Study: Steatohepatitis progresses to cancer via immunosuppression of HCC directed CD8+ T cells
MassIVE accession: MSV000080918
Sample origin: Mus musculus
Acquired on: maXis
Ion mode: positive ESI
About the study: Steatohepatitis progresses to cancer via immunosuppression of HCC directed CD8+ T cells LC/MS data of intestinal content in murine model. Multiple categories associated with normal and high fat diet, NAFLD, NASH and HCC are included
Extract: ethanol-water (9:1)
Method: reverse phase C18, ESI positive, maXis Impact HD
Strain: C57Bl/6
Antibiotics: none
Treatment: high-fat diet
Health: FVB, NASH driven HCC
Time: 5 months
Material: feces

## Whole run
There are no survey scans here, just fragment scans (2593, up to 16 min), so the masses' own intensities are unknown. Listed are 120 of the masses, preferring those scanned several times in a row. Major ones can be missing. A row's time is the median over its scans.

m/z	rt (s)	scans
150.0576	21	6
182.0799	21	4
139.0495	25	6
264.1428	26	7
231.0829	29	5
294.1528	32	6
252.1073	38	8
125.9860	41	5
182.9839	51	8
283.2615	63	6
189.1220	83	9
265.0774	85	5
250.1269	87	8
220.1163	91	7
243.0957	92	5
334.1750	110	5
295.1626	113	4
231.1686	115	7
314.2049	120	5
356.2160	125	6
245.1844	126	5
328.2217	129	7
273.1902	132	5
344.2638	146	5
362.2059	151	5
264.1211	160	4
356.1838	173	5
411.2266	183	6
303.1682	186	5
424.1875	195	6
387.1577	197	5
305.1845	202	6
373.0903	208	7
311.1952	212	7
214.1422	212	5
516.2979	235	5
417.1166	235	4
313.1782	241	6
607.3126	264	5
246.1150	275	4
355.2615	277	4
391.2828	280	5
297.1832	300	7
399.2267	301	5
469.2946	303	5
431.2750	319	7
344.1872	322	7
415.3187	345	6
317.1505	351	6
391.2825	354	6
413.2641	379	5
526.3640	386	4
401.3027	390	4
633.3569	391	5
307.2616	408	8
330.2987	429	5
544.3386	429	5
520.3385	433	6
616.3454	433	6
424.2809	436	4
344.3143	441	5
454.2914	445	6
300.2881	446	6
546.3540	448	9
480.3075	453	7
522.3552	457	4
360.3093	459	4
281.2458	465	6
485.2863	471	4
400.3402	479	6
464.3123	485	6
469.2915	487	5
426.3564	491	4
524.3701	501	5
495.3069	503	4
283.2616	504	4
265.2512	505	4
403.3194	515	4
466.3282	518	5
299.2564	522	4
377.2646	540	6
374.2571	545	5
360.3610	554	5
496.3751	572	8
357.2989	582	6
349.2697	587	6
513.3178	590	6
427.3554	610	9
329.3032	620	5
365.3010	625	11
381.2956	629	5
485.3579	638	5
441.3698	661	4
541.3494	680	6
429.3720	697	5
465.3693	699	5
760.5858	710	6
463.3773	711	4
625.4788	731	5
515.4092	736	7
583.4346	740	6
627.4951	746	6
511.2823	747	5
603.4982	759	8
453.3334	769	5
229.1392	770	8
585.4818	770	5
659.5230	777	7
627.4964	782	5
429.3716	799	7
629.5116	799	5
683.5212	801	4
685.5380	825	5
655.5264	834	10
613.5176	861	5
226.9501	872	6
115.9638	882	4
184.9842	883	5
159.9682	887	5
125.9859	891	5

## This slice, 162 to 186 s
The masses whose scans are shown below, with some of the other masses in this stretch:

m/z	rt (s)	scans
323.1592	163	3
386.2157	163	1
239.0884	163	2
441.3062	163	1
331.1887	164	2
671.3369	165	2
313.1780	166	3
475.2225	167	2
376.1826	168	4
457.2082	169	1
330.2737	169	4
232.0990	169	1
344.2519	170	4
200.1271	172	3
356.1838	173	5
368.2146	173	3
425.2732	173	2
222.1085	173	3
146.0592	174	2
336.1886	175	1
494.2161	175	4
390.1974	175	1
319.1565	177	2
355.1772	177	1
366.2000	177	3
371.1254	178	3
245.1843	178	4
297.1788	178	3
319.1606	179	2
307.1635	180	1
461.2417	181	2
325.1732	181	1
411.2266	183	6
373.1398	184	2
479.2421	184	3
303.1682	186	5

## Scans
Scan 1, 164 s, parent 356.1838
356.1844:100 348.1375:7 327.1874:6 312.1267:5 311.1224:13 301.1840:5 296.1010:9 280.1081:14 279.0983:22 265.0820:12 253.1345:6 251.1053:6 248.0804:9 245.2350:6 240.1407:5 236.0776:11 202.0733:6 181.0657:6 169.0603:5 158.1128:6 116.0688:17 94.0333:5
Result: Ion formula probably C21H26NO4+.

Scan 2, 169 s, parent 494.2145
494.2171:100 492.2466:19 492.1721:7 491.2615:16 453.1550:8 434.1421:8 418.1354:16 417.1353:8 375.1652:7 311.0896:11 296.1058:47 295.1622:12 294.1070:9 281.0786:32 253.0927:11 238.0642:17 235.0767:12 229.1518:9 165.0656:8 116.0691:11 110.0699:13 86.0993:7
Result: By mass alone: 116.0691 C5H10NO2+.

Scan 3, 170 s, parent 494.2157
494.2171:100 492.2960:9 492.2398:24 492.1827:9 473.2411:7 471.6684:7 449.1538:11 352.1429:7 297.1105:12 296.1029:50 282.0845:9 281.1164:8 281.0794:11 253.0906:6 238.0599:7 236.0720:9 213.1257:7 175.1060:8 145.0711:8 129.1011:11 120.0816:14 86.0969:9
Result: Losses from the precursor: C2H7N to 449.1538. By mass alone: 86.0969 C5H12N+. Possible markers: 86.0969 (leucine or isoleucine immonium).

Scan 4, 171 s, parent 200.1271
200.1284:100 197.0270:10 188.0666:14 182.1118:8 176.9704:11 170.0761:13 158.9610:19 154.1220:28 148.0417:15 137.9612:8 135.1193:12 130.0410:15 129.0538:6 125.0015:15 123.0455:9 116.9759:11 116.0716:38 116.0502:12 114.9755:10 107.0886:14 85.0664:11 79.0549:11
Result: Composition C10H18NO3+; not identified further. This scan alone may not settle the call.

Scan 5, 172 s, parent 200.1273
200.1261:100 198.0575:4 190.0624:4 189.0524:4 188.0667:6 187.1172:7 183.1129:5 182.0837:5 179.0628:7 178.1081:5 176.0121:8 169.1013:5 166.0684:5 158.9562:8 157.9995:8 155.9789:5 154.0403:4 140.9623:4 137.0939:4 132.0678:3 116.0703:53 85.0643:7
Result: Likely formula C10H17NO3 ([M+H]+, ion C10H18NO3+). Estimated probability 0.80.
Peak assignments:
- 85.0643 = C5H9O+
- 116.0703 = C5H10NO2+
- 137.0939 = C9H13O+
- 200.1261 = C10H18NO3+ (precursor)

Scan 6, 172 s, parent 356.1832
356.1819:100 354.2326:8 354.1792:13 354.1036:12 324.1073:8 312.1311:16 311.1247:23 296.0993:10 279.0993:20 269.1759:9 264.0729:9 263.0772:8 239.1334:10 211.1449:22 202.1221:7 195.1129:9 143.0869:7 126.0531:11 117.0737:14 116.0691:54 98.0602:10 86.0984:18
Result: Ranked ion formulas (unconfirmed): C14H31NO7P+, score 0.10. Losses from the precursor: C2H7N to 311.1247. By mass alone: 116.0691 C5H10NO2+.

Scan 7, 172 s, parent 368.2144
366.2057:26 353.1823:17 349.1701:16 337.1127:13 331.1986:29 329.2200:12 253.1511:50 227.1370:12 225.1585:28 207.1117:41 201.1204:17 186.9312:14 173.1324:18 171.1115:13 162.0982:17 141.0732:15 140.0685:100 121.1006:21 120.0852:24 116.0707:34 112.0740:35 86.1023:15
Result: Ion formula probably C18H30N3O5+. This scan alone may not settle the call. Estimated probability 0.77.
Peak assignments:
- 112.0740 = C6H10NO+
- 116.0707 = C5H10NO2+
- 121.1006 = C9H13+
- 140.0685 = C7H10NO2+
- 171.1115 = C8H15N2O2+
- 173.1324 = C13H17+
- 201.1204 = C9H17N2O3+
- 207.1117 = C11H15N2O2+
- 225.1585 = C12H21N2O2+
- 227.1370 = C11H19N2O3+
- 253.1511 = C13H21N2O3+

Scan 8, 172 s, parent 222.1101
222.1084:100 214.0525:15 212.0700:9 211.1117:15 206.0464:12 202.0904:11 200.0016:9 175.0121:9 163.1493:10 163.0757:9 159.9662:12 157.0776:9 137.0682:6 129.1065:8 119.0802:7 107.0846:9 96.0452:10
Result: Appears at about the same time as scan 5, and together they fit one molecule, C10H17NO3, as [M+H]+ there and [M+Na]+ here. The ion is then C10H17NNaO3+.

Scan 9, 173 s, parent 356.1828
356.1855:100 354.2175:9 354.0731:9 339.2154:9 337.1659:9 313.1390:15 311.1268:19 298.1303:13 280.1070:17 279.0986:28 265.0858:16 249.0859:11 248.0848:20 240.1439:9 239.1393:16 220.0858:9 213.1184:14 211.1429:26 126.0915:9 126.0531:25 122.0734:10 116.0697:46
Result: By mass alone: 116.0697 C5H10NO2+.

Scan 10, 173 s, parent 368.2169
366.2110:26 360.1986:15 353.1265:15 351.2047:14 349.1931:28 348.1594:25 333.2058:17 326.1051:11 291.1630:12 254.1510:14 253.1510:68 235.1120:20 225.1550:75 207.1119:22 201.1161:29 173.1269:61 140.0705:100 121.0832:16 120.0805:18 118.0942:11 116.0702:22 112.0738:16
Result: Ion formula probably C18H30N3O5+. This scan alone may not settle the call. Estimated probability 0.81.
Peak assignments:
- 112.0738 = C6H10NO+
- 116.0702 = C5H10NO2+
- 120.0805 = C8H10N+
- 140.0705 = C7H10NO2+
- 173.1269 = C8H17N2O2+
- 207.1119 = C11H15N2O2+
- 235.1120 = C17H15O+
- 253.1510 = C13H21N2O3+

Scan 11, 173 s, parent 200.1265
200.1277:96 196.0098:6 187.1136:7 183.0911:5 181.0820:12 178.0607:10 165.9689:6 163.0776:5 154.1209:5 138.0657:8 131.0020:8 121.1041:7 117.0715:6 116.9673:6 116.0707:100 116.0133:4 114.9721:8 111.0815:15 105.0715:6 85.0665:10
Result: Ion formula probably C10H18NO3+. Estimated probability 0.61.
Peak assignments:
- 116.0707 = C5H10NO2+
- 154.1209 = C9H16NO+
- 200.1277 = C10H18NO3+ (precursor)

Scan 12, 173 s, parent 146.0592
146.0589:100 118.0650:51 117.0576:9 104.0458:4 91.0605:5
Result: Ion formula probably C9H8NO+. Estimated probability 0.65.
Peak assignments:
- 118.0650 = C8H8N+
- 146.0589 = C9H8NO+ (precursor)

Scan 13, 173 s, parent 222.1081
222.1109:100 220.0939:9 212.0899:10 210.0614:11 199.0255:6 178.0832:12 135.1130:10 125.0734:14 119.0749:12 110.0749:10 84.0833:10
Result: Comes out with scan 5, and the two masses fit one molecule, C10H17NO3, as [M+H]+ there and [M+Na]+ here. So this ion is probably C10H17NNaO3+.

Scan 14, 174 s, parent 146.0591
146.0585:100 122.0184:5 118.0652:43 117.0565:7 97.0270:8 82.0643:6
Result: Composition C9H8NO+; not identified further. Estimated probability 1.00.
Peak assignments:
- 118.0652 = C8H8N+
- 146.0585 = C9H8NO+ (precursor)

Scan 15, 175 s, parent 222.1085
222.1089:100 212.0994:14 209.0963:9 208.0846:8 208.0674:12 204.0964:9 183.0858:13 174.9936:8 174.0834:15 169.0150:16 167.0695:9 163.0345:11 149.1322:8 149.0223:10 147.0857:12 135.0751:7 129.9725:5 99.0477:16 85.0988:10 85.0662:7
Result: Appears at about the same time as scan 5, and together they fit one molecule, C10H17NO3, as [M+H]+ there and [M+Na]+ here. So this ion is probably C10H17NNaO3+.

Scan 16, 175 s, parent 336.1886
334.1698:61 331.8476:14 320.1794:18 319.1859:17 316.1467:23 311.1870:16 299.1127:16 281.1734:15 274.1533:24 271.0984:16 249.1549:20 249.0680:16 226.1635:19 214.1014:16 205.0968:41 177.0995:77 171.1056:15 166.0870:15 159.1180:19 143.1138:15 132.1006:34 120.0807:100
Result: Composition C17H26N3O4+; not identified further. This scan alone may not settle the call.

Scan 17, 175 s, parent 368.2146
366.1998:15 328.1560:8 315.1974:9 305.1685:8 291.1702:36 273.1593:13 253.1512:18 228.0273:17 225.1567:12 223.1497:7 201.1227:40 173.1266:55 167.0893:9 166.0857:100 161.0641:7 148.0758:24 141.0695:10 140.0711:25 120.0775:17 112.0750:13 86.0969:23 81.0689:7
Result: Ion formula probably C18H30N3O5+. This scan alone may not settle the call. Estimated probability 0.62.
Peak assignments:
- 81.0689 = C6H9+
- 86.0969 = C5H12N+
- 112.0750 = C6H10NO+
- 140.0711 = C7H10NO2+
- 141.0695 = C11H9+
- 148.0758 = C9H10NO+
- 166.0857 = C9H12NO2+
- 173.1266 = C8H17N2O2+
- 201.1227 = C9H17N2O3+
- 225.1567 = C12H21N2O2+
- 253.1512 = C13H21N2O3+
- 273.1593 = C16H21N2O2+
- 291.1702 = C16H23N2O3+

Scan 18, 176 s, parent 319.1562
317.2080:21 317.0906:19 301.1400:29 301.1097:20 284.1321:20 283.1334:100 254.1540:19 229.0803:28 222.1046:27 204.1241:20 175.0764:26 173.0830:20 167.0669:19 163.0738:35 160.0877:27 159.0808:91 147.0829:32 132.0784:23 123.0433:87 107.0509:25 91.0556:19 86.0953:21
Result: Losses from the precursor: 2 H2O to 283.1334. By mass alone: 86.0953 C5H12N+. Possible markers: 86.0953 (leucine or isoleucine immonium).

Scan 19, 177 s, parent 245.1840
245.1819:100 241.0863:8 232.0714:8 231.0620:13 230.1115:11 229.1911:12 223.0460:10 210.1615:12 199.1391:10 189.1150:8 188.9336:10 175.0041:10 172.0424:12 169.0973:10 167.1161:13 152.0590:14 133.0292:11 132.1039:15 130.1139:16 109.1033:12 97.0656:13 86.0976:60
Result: Ion formula probably C12H25N2O3+. This scan alone may not settle the call.

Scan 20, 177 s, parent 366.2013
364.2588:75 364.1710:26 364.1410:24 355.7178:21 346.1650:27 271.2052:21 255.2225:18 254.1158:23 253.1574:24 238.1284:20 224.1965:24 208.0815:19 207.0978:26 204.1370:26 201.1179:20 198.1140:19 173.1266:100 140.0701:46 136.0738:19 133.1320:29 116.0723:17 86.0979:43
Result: By mass alone: 133.1320 C6H17N2O+.

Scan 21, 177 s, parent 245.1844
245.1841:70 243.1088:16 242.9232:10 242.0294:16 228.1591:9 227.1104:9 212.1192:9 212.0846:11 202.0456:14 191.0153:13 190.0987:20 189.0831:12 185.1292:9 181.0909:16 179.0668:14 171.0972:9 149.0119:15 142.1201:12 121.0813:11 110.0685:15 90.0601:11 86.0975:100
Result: Composition C12H25N2O3+; not identified further. This scan alone may not settle the call.

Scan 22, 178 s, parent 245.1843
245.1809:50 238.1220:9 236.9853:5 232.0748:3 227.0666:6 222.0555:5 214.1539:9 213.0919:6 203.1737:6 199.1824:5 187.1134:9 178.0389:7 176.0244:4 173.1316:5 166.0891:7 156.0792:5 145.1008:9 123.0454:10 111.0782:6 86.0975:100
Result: Ranked ion formulas (unconfirmed): C12H25N2O3+, score 0.37.

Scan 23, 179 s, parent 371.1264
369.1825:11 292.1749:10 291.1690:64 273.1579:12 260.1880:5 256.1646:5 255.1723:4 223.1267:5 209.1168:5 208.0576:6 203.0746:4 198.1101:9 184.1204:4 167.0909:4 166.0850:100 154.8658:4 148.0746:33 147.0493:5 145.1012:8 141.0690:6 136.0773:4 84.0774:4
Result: Ranked ion formulas (unconfirmed): C16H23N2O6S+, score 0.11. Losses from the precursor: SO3 to 291.1690.

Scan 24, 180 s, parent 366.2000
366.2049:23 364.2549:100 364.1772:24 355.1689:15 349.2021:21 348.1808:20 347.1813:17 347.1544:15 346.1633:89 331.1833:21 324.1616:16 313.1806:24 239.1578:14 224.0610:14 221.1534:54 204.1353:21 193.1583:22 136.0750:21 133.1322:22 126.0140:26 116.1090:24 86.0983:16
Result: Ion formula probably C18H28N3O5+. This scan alone may not settle the call.

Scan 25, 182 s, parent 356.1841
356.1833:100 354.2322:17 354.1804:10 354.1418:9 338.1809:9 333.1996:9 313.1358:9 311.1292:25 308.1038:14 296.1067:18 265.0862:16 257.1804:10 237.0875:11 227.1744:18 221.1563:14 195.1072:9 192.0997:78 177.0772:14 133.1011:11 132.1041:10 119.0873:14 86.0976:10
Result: Ion formula probably C19H27NNaO4+. Another ion of the same compound would help confirm this.

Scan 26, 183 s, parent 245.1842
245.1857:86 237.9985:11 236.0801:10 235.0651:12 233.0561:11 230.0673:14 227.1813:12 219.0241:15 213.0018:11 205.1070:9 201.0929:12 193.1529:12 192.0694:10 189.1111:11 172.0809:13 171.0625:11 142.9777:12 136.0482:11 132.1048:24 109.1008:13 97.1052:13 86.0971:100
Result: Composition C12H25N2O3+; not identified further. This scan alone may not settle the call.

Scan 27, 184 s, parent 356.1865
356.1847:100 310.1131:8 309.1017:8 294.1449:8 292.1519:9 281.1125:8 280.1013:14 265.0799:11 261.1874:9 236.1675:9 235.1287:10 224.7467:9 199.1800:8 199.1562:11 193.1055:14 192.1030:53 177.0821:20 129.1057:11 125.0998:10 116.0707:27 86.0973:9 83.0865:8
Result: By mass alone: 116.0707 C5H10NO2+, 86.0973 C5H12N+, 83.0865 C6H11+. Possible markers: 86.0973 (leucine or isoleucine immonium).

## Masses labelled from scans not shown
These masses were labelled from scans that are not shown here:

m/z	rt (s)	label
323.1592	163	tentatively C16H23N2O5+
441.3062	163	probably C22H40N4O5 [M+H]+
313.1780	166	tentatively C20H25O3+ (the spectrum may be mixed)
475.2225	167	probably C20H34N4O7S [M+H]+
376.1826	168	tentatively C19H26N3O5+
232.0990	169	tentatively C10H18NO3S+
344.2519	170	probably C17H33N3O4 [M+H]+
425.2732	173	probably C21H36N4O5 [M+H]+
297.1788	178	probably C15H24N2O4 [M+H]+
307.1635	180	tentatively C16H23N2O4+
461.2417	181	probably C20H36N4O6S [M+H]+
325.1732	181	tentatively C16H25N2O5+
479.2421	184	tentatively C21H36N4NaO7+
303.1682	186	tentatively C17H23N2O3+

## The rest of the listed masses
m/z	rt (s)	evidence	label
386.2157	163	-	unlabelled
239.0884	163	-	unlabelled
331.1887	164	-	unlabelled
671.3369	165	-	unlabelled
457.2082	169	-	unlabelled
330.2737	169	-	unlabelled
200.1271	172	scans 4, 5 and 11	probably C10H17NO3 [M+H]+
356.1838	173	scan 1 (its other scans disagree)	tentatively C21H26NO4+
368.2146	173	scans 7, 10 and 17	tentatively C18H30N3O5+
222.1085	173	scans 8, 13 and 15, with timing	probably [M+Na]+ of the molecule that gives 200.1271 (C10H17NO3)
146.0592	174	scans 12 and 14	tentatively C9H8NO+
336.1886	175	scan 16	probably C17H26N3O4+
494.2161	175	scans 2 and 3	unlabelled
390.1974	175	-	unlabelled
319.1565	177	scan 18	unlabelled
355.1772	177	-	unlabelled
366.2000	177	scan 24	tentatively C18H28N3O5+
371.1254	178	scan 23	unlabelled
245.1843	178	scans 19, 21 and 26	tentatively C12H25N2O3+
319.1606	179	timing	probably [M+Na]+ of the molecule that gives 297.1788 (C15H24N2O4)
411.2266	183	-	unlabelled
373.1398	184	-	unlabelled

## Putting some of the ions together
- At 172 s, 2 masses probably come from one molecule, C10H17NO3: 200.1271 [M+H]+ and 222.1085 [M+Na]+.
- At 178 s, 2 masses probably come from one molecule, C15H24N2O4: 297.1788 [M+H]+ and 319.1606 [M+Na]+.